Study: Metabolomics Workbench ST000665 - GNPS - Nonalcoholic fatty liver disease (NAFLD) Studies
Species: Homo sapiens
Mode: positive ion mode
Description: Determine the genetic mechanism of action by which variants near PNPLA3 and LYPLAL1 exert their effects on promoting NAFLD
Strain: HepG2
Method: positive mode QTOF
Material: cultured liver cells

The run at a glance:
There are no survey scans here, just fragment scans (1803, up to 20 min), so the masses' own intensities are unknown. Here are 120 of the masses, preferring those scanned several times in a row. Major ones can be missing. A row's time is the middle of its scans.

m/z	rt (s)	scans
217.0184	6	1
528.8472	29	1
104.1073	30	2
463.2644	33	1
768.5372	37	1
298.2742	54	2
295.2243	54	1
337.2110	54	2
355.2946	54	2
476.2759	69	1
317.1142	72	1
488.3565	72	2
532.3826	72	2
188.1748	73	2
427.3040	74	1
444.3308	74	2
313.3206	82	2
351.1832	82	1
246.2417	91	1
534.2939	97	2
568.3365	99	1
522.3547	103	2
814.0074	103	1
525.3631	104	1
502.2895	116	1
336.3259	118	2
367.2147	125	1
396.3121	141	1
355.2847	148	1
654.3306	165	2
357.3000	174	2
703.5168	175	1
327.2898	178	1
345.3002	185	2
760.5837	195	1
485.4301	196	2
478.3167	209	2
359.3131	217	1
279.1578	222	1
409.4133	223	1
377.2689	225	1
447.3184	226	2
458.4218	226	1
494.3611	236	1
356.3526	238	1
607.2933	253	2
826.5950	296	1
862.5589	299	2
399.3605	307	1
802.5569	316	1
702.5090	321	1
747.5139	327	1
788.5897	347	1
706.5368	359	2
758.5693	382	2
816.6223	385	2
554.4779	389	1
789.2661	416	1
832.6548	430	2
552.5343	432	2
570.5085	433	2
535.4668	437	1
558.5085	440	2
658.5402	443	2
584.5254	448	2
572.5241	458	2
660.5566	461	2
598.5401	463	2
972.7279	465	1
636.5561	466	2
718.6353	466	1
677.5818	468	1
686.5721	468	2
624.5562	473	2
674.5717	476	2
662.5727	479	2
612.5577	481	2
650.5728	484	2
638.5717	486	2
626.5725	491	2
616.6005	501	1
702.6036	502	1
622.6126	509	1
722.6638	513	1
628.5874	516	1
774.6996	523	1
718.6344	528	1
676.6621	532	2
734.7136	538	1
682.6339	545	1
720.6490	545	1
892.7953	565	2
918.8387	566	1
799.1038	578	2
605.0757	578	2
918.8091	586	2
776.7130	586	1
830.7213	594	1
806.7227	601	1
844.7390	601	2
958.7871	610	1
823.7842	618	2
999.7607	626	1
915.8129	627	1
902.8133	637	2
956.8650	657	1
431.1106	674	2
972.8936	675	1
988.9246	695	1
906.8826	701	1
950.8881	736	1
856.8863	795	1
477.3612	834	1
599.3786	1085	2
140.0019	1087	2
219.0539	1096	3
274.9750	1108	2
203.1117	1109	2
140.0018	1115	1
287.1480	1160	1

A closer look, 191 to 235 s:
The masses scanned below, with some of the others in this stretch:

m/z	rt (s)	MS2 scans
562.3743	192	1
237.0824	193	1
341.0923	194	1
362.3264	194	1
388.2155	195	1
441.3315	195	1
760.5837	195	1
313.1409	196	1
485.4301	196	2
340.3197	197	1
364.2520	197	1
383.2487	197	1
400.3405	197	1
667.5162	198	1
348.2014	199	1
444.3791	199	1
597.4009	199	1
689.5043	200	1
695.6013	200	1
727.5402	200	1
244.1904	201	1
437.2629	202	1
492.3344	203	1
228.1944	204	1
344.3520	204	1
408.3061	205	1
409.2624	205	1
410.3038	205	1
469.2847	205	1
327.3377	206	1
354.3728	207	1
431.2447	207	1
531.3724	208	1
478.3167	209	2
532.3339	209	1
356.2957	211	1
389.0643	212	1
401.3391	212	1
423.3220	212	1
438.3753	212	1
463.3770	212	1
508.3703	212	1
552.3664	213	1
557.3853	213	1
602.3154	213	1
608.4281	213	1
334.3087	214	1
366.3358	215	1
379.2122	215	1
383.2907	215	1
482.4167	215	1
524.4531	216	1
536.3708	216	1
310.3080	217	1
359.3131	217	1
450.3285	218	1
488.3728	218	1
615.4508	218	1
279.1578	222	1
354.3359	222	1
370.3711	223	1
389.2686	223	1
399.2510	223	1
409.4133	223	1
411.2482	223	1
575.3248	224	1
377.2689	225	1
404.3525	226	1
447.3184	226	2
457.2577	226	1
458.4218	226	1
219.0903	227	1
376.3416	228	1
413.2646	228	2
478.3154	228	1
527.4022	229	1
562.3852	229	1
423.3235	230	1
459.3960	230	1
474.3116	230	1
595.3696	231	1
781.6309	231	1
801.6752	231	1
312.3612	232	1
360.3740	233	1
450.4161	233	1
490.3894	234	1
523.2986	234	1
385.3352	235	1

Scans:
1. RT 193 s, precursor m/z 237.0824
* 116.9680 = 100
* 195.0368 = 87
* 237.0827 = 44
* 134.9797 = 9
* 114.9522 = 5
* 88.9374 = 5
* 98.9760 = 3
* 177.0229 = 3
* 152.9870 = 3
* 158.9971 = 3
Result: Likely inorganic or metal-containing ion.

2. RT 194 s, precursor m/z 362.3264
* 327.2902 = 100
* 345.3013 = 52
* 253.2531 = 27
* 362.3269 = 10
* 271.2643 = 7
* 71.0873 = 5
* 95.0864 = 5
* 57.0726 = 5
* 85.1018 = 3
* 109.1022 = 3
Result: Likely the lipid MG 17:0 (C20H40O4, [M+NH4]+).
Annotated peaks:
- 95.0864 = C7H11+
- 253.2531 = C17H33O+
- 271.2643 = C17H35O2+ (C3H9NO2 lost)
- 327.2902 = C20H39O3+ (H2O + NH3 lost)
- 345.3013 = C20H41O4+ (NH3 lost)
- 362.3269 = precursor

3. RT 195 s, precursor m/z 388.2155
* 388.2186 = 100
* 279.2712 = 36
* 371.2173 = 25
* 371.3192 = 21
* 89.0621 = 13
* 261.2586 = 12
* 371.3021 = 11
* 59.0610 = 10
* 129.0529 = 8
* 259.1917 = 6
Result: By mass alone: 59.0610 C2H7N2+.

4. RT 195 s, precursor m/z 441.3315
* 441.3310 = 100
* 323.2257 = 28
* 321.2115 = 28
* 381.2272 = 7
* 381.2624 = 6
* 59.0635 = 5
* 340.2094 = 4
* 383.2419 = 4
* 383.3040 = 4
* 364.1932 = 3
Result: Ion formula probably C27H46NaO3+. This ion alone may not settle the call.

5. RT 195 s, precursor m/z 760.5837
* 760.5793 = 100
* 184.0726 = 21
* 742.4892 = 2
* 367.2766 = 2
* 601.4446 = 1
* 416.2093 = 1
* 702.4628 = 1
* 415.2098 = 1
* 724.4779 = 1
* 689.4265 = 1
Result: PC 34:1, C42H82NO8P, [M+H]+; phosphatidylcholine by its class-specific fragments.
Annotated peaks:
- 184.0726 = C5H15NO4P+
- 760.5793 = precursor

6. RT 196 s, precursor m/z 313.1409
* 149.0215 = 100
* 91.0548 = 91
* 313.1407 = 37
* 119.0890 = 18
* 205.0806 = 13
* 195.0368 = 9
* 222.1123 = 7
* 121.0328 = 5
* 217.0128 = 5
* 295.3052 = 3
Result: Ion formula probably C19H21O4+.

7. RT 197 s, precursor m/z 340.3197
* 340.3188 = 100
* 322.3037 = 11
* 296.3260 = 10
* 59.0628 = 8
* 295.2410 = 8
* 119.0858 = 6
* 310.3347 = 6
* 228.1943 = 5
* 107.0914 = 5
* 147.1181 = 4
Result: By mass alone: 119.0858 C9H11+.

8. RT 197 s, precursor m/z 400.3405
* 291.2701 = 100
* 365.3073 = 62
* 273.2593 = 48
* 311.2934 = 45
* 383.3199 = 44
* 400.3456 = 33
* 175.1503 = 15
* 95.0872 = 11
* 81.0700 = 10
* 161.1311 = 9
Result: C23H46NO4+; most likely C23H42O4 as [M+NH4]+. No structure assigned.
Annotated peaks:
- 81.0700 = C6H9+
- 273.2593 = C20H33+
- 291.2701 = C20H35O+
- 311.2934 = C20H39O2+ (C3H7NO2 lost)
- 365.3073 = C23H41O3+ (H2O + NH3 lost)
- 400.3456 = precursor

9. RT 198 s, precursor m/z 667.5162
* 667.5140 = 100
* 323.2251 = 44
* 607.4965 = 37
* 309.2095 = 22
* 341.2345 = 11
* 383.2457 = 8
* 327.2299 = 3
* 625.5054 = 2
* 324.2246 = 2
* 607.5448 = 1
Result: Formula candidates: C38H72N2O5P+, score 0.13. Neutral losses: C2H4O2 to 607.4965.

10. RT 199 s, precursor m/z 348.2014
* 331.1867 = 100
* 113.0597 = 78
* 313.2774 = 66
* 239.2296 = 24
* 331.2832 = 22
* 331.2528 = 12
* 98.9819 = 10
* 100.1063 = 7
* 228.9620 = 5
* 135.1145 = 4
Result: Ion formula probably C16H30NO7+.

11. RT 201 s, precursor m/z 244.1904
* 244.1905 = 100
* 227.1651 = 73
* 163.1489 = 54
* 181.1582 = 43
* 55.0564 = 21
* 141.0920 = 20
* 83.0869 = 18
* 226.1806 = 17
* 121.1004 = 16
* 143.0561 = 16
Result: The ion is C13H26NO3+.
Annotated peaks:
- 121.1004 = C9H13+
- 141.0920 = C8H13O2+
- 163.1489 = C12H19+
- 181.1582 = C12H21O+ (CH5NO2 lost)
- 226.1806 = C13H24NO2+ (H2O lost)
- 227.1651 = C13H23O3+ (NH3 lost)
- 244.1905 = precursor
Candidates for C13H25NO3 [M+H]+, with the chance of each:
- 13-amino-13-oxotridecanoic acid, NC(=O)CCCCCCCCCCCC(=O)O (in silico): 0.11
- none of these: 0.89

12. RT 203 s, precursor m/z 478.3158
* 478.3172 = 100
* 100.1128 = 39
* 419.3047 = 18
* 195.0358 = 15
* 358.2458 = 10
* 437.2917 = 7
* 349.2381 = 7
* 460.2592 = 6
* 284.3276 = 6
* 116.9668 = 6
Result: By mass alone: 100.1128 C6H14N+.

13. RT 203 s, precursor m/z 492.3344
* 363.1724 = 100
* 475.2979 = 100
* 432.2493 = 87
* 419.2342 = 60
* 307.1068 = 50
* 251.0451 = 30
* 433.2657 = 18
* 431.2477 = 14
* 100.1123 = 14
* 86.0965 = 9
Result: By mass alone: 100.1123 C6H14N+, 86.0965 C5H12N+.

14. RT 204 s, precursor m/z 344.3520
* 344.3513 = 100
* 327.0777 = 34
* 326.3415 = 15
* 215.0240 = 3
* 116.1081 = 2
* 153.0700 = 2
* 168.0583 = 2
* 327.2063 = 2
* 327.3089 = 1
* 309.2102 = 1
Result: Neutral losses: H2O to 326.3415. By mass alone: 116.1081 C6H14NO+.

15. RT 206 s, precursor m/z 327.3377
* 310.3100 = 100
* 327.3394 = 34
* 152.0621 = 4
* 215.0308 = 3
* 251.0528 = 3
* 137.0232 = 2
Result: C20H43N2O+; most likely C20H42N2O as [M+H]+. No structure assigned.
Annotated peaks:
- 310.3100 = C20H40NO+ (NH3 lost)
- 327.3394 = precursor
Candidates for C20H42N2O [M+H]+, with the chance of each:
- N-(2-aminoethyl)octadecanamide, CCCCCCCCCCCCCCCCCC(=O)NCCN: 0.46
- CCCCCCCCCCCCCCCCC(=O)NCCCN (in silico): 0.03
- none of these: 0.51

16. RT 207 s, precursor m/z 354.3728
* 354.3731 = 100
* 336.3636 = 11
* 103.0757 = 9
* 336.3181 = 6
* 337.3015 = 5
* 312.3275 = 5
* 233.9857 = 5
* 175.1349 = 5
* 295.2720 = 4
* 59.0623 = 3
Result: Ion formula probably C23H48NO+.

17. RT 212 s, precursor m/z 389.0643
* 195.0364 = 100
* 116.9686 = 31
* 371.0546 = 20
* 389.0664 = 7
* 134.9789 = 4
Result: Possibly a dimer of the ion at 195.0364. Neutral losses: H2O to 371.0546.

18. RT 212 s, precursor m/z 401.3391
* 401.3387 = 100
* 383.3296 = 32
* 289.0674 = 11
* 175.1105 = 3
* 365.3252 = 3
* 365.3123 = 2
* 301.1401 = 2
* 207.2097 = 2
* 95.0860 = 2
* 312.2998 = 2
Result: Neutral losses: H2O to 383.3296. By mass alone: 95.0860 C7H11+.

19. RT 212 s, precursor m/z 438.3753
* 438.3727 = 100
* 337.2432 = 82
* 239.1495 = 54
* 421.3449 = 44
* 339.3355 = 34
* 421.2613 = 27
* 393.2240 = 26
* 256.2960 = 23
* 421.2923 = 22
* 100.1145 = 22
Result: No annotation.

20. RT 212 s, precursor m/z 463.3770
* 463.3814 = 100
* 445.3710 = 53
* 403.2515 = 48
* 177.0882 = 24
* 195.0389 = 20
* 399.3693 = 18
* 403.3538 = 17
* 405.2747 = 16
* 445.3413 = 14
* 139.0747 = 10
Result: Ion formula probably C29H51O4+.

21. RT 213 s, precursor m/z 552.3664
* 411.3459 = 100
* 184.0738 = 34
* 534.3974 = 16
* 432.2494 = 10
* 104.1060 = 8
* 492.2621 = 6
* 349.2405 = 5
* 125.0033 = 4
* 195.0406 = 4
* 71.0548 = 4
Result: Ion formula probably C27H55NO8P+.
Annotated peaks:
- 104.1060 = C5H14NO+
- 184.0738 = C5H15NO4P+
- 411.3459 = C25H47O4+

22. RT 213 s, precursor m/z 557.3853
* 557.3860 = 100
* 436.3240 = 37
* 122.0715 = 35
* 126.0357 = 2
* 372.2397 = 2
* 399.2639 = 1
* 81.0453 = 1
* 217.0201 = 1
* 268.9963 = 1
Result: C32H53N4O2S+; most likely C32H53N4O2S as [M]+. No structure assigned.
Annotated peaks:
- 122.0715 = C6H8N3+
- 557.3860 = precursor
Candidates for C32H53N4O2S [M]+, with the chance of each:
- CCCCCCCCC=CCCCCCCCCCC(=O)OCCc1sc[n+](Cc2cnc(C)nc2N)c1C (in silico): 0.12
- CCCCCCCCC=CCCCCCCCCCC(=O)Nc1nc(C)ncc1C[n+]1csc(CCO)c1C (in silico): 0.08
- none of these: 0.80

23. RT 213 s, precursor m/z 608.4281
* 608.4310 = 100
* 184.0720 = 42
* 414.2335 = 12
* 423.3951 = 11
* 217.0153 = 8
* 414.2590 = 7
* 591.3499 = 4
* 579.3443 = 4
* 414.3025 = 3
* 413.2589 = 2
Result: The ion is C31H63NO8P+.

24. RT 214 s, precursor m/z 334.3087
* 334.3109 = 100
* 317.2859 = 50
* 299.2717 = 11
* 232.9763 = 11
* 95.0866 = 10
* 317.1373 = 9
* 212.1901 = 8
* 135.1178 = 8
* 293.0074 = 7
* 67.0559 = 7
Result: Formula candidates: C22H40NO+, score 0.64. If right, neutral C22H39NO, [M+H]+. Under C22H40NO+: assigned ions: 317.2859 C22H37O+, 299.2717 C22H35+, 135.1178 C10H15+, 95.0866 C7H11+. Neutral losses: H2O + NH3 to 299.2717.

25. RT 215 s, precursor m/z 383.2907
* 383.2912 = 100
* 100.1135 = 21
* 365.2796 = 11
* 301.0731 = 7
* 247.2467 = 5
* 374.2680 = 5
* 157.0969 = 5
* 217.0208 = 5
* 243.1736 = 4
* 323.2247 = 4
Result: Ion formula probably C21H39N2O4+.

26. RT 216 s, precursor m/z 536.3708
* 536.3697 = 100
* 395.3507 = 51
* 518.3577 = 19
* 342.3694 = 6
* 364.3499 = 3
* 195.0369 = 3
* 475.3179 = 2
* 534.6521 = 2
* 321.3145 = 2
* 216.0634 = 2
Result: LPE 22:1, C27H54NO7P, [M+H]+; lysophosphatidylethanolamine by its class-specific fragments.
Annotated peaks:
- 321.3145 = C22H41O+
- 395.3507 = C25H47O3+
- 475.3179 = C25H48O6P+ (C2H7NO lost)
- 518.3577 = C27H53NO6P+ (H2O lost)
- 536.3697 = precursor

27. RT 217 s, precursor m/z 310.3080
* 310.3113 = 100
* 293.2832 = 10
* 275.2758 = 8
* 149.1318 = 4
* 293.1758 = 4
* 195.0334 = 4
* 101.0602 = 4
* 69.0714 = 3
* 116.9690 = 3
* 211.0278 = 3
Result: Ion formula probably C20H40NO+. This scan alone may not settle the call.

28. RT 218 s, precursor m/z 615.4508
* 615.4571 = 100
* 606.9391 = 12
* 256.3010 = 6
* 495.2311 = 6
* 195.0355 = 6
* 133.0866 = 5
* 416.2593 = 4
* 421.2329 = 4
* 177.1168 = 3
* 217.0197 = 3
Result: By mass alone: 133.0866 C6H13O3+.

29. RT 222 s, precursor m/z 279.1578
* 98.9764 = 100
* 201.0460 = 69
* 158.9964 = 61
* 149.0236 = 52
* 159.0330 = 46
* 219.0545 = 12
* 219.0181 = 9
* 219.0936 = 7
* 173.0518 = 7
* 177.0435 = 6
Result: Reads as calcium adduct ion (CaC10H27N2O4+).

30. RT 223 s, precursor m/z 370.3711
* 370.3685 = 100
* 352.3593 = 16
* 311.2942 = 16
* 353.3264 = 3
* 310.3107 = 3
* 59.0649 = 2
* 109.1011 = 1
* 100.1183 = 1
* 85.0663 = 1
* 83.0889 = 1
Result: By mass alone: 109.1011 C8H13+.

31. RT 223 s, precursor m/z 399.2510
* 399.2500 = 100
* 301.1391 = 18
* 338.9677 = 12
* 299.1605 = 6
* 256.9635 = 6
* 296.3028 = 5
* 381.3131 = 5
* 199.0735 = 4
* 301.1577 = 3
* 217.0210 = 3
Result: The ion is C23H36NaO4+. This ion alone may not settle the call.

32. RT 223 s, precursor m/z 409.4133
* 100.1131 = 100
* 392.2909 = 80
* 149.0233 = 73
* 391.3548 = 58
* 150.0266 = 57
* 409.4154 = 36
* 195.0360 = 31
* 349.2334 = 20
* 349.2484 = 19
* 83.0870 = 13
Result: By mass alone: 100.1131 C6H14N+.

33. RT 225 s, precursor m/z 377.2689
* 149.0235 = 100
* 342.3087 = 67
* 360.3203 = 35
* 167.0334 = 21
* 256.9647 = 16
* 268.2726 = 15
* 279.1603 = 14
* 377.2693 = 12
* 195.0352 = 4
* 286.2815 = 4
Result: C23H37O4+; most likely C23H36O4 as [M+H]+. No structure assigned. Likely class: Benzene and substituted derivatives.
Annotated peaks:
- 149.0235 = C8H5O3+
- 167.0334 = C8H7O4+
- 279.1603 = C16H23O4+ (C7H14 lost)
- 377.2693 = precursor
Candidates for C23H36O4 [M+H]+, with the chance of each:
- 2-O-heptan-2-yl 1-O-octyl benzene-1,2-dicarboxylate, CCCCCCCCOC(=O)c1ccccc1C(=O)OC(C)CCCCC: 0.21
- CCCCCCCCOC(=O)c1ccccc1C(=O)OC(C)CCC(C)C: 0.10
- CCCCCCCCOC(=O)c1ccccc1C(=O)OC(C(C)C)C(C)C: 0.05
- 2-pentadecoxycarbonylbenzoic acid, CCCCCCCCCCCCCCCOC(=O)c1ccccc1C(=O)O: 0.05
- none of these: 0.59

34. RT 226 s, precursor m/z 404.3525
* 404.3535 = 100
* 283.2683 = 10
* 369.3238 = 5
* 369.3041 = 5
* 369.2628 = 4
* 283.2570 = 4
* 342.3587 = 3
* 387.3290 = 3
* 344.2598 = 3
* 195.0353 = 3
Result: Ion formula probably C26H46NO2+. This scan alone may not settle the call.

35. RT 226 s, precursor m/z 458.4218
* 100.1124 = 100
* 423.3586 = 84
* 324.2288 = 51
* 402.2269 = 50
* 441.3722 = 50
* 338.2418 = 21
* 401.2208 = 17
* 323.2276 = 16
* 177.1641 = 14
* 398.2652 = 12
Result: By mass alone: 100.1124 C6H14N+.

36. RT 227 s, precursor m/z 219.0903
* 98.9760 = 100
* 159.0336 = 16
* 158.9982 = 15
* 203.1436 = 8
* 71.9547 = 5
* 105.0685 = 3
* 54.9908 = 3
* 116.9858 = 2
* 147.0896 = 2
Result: Likely metal adduct ion.

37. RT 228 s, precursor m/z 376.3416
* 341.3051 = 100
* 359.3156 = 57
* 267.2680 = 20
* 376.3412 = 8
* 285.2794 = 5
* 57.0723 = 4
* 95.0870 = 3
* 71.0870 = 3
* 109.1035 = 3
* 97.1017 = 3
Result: C21H46NO4+; most likely C21H42O4 as [M+NH4]+. No structure assigned. Likely class: Glycerolipids.
Annotated peaks:
- 267.2680 = C18H35O+
- 285.2794 = C18H37O2+ (C3H9NO2 lost)
- 341.3051 = C21H41O3+ (H2O + NH3 lost)
- 359.3156 = C21H43O4+ (NH3 lost)
- 376.3412 = precursor

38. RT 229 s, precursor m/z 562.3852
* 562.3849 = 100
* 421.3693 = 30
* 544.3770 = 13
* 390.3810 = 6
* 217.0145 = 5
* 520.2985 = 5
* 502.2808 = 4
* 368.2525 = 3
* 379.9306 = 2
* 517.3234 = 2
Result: lysophosphatidylethanolamine; LPE 24:2; C29H56NO7P; [M+H]+.
Annotated peaks:
- 421.3693 = C27H49O3+
- 544.3770 = C29H55NO6P+ (H2O lost)
- 562.3849 = precursor

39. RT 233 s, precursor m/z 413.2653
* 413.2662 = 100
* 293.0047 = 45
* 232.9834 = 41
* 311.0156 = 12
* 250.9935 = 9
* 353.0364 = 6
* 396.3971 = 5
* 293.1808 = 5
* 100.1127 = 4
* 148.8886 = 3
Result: Ion formula probably C24H38NaO4+.

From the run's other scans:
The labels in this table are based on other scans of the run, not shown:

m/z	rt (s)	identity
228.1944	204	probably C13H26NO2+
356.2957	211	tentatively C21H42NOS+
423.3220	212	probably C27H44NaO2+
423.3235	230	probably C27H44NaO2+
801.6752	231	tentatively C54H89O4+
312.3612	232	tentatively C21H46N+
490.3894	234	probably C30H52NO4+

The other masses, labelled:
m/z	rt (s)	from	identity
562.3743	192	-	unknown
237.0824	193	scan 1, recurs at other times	probably an inorganic or metal-containing ion (perhaps background, or a peak's tail)
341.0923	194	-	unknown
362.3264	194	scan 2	likely MG 17:0, C20H40O4 [M+NH4]+
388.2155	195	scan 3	unknown
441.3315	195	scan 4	tentatively C27H46NaO3+
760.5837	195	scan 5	PC 34:1, C42H82NO8P [M+H]+
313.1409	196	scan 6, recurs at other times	tentatively C19H21O4+ (perhaps background, or a peak's tail)
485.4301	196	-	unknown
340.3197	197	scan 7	unknown
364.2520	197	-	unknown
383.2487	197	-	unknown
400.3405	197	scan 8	probably C23H42O4 [M+NH4]+
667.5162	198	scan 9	unknown
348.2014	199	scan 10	tentatively C16H30NO7+
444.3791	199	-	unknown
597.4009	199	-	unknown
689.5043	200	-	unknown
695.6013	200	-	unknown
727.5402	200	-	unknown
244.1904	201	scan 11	C13H26NO3+
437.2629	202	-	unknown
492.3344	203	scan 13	unknown
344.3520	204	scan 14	unknown
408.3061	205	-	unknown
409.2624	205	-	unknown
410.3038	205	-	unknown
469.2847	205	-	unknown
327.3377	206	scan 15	probably C20H42N2O [M+H]+
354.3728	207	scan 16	tentatively C23H48NO+
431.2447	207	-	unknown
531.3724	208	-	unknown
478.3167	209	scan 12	unknown
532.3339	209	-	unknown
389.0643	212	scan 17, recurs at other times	unknown (perhaps background, or a peak's tail)
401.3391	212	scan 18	unknown
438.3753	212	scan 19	unknown
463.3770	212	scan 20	tentatively C29H51O4+
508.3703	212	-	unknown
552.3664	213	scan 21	tentatively C27H55NO8P+
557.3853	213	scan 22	probably C32H53N4O2S [M]+
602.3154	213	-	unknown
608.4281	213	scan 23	probably C31H63NO8P+
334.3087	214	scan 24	unknown
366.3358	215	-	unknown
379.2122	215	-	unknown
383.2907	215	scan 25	tentatively C21H39N2O4+
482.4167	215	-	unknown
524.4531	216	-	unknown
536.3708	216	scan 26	LPE 22:1, C27H54NO7P [M+H]+
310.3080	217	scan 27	tentatively C20H40NO+
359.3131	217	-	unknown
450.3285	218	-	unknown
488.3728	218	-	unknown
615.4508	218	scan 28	unknown
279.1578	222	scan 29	probably a calcium adduct ion
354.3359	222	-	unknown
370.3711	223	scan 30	unknown
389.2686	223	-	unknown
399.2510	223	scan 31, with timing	probably [M+Na]+ of the molecule that gives 377.2689 (C23H36O4)
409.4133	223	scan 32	unknown
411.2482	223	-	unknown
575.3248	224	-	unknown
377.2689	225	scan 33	probably C23H36O4 [M+H]+
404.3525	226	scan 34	tentatively C26H46NO2+
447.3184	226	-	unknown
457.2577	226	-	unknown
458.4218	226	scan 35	unknown
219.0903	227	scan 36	probably a metal adduct ion
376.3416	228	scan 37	probably C21H42O4 [M+NH4]+
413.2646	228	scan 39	tentatively C24H38NaO4+
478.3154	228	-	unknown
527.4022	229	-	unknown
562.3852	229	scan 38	LPE 24:2, C29H56NO7P [M+H]+
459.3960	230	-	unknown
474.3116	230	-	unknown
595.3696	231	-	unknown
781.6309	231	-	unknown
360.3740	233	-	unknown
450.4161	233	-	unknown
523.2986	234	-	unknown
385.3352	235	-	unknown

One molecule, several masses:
- At 225 s, 2 masses probably come from one molecule, C23H36O4: 377.2689 [M+H]+ and 399.2510 [M+Na]+.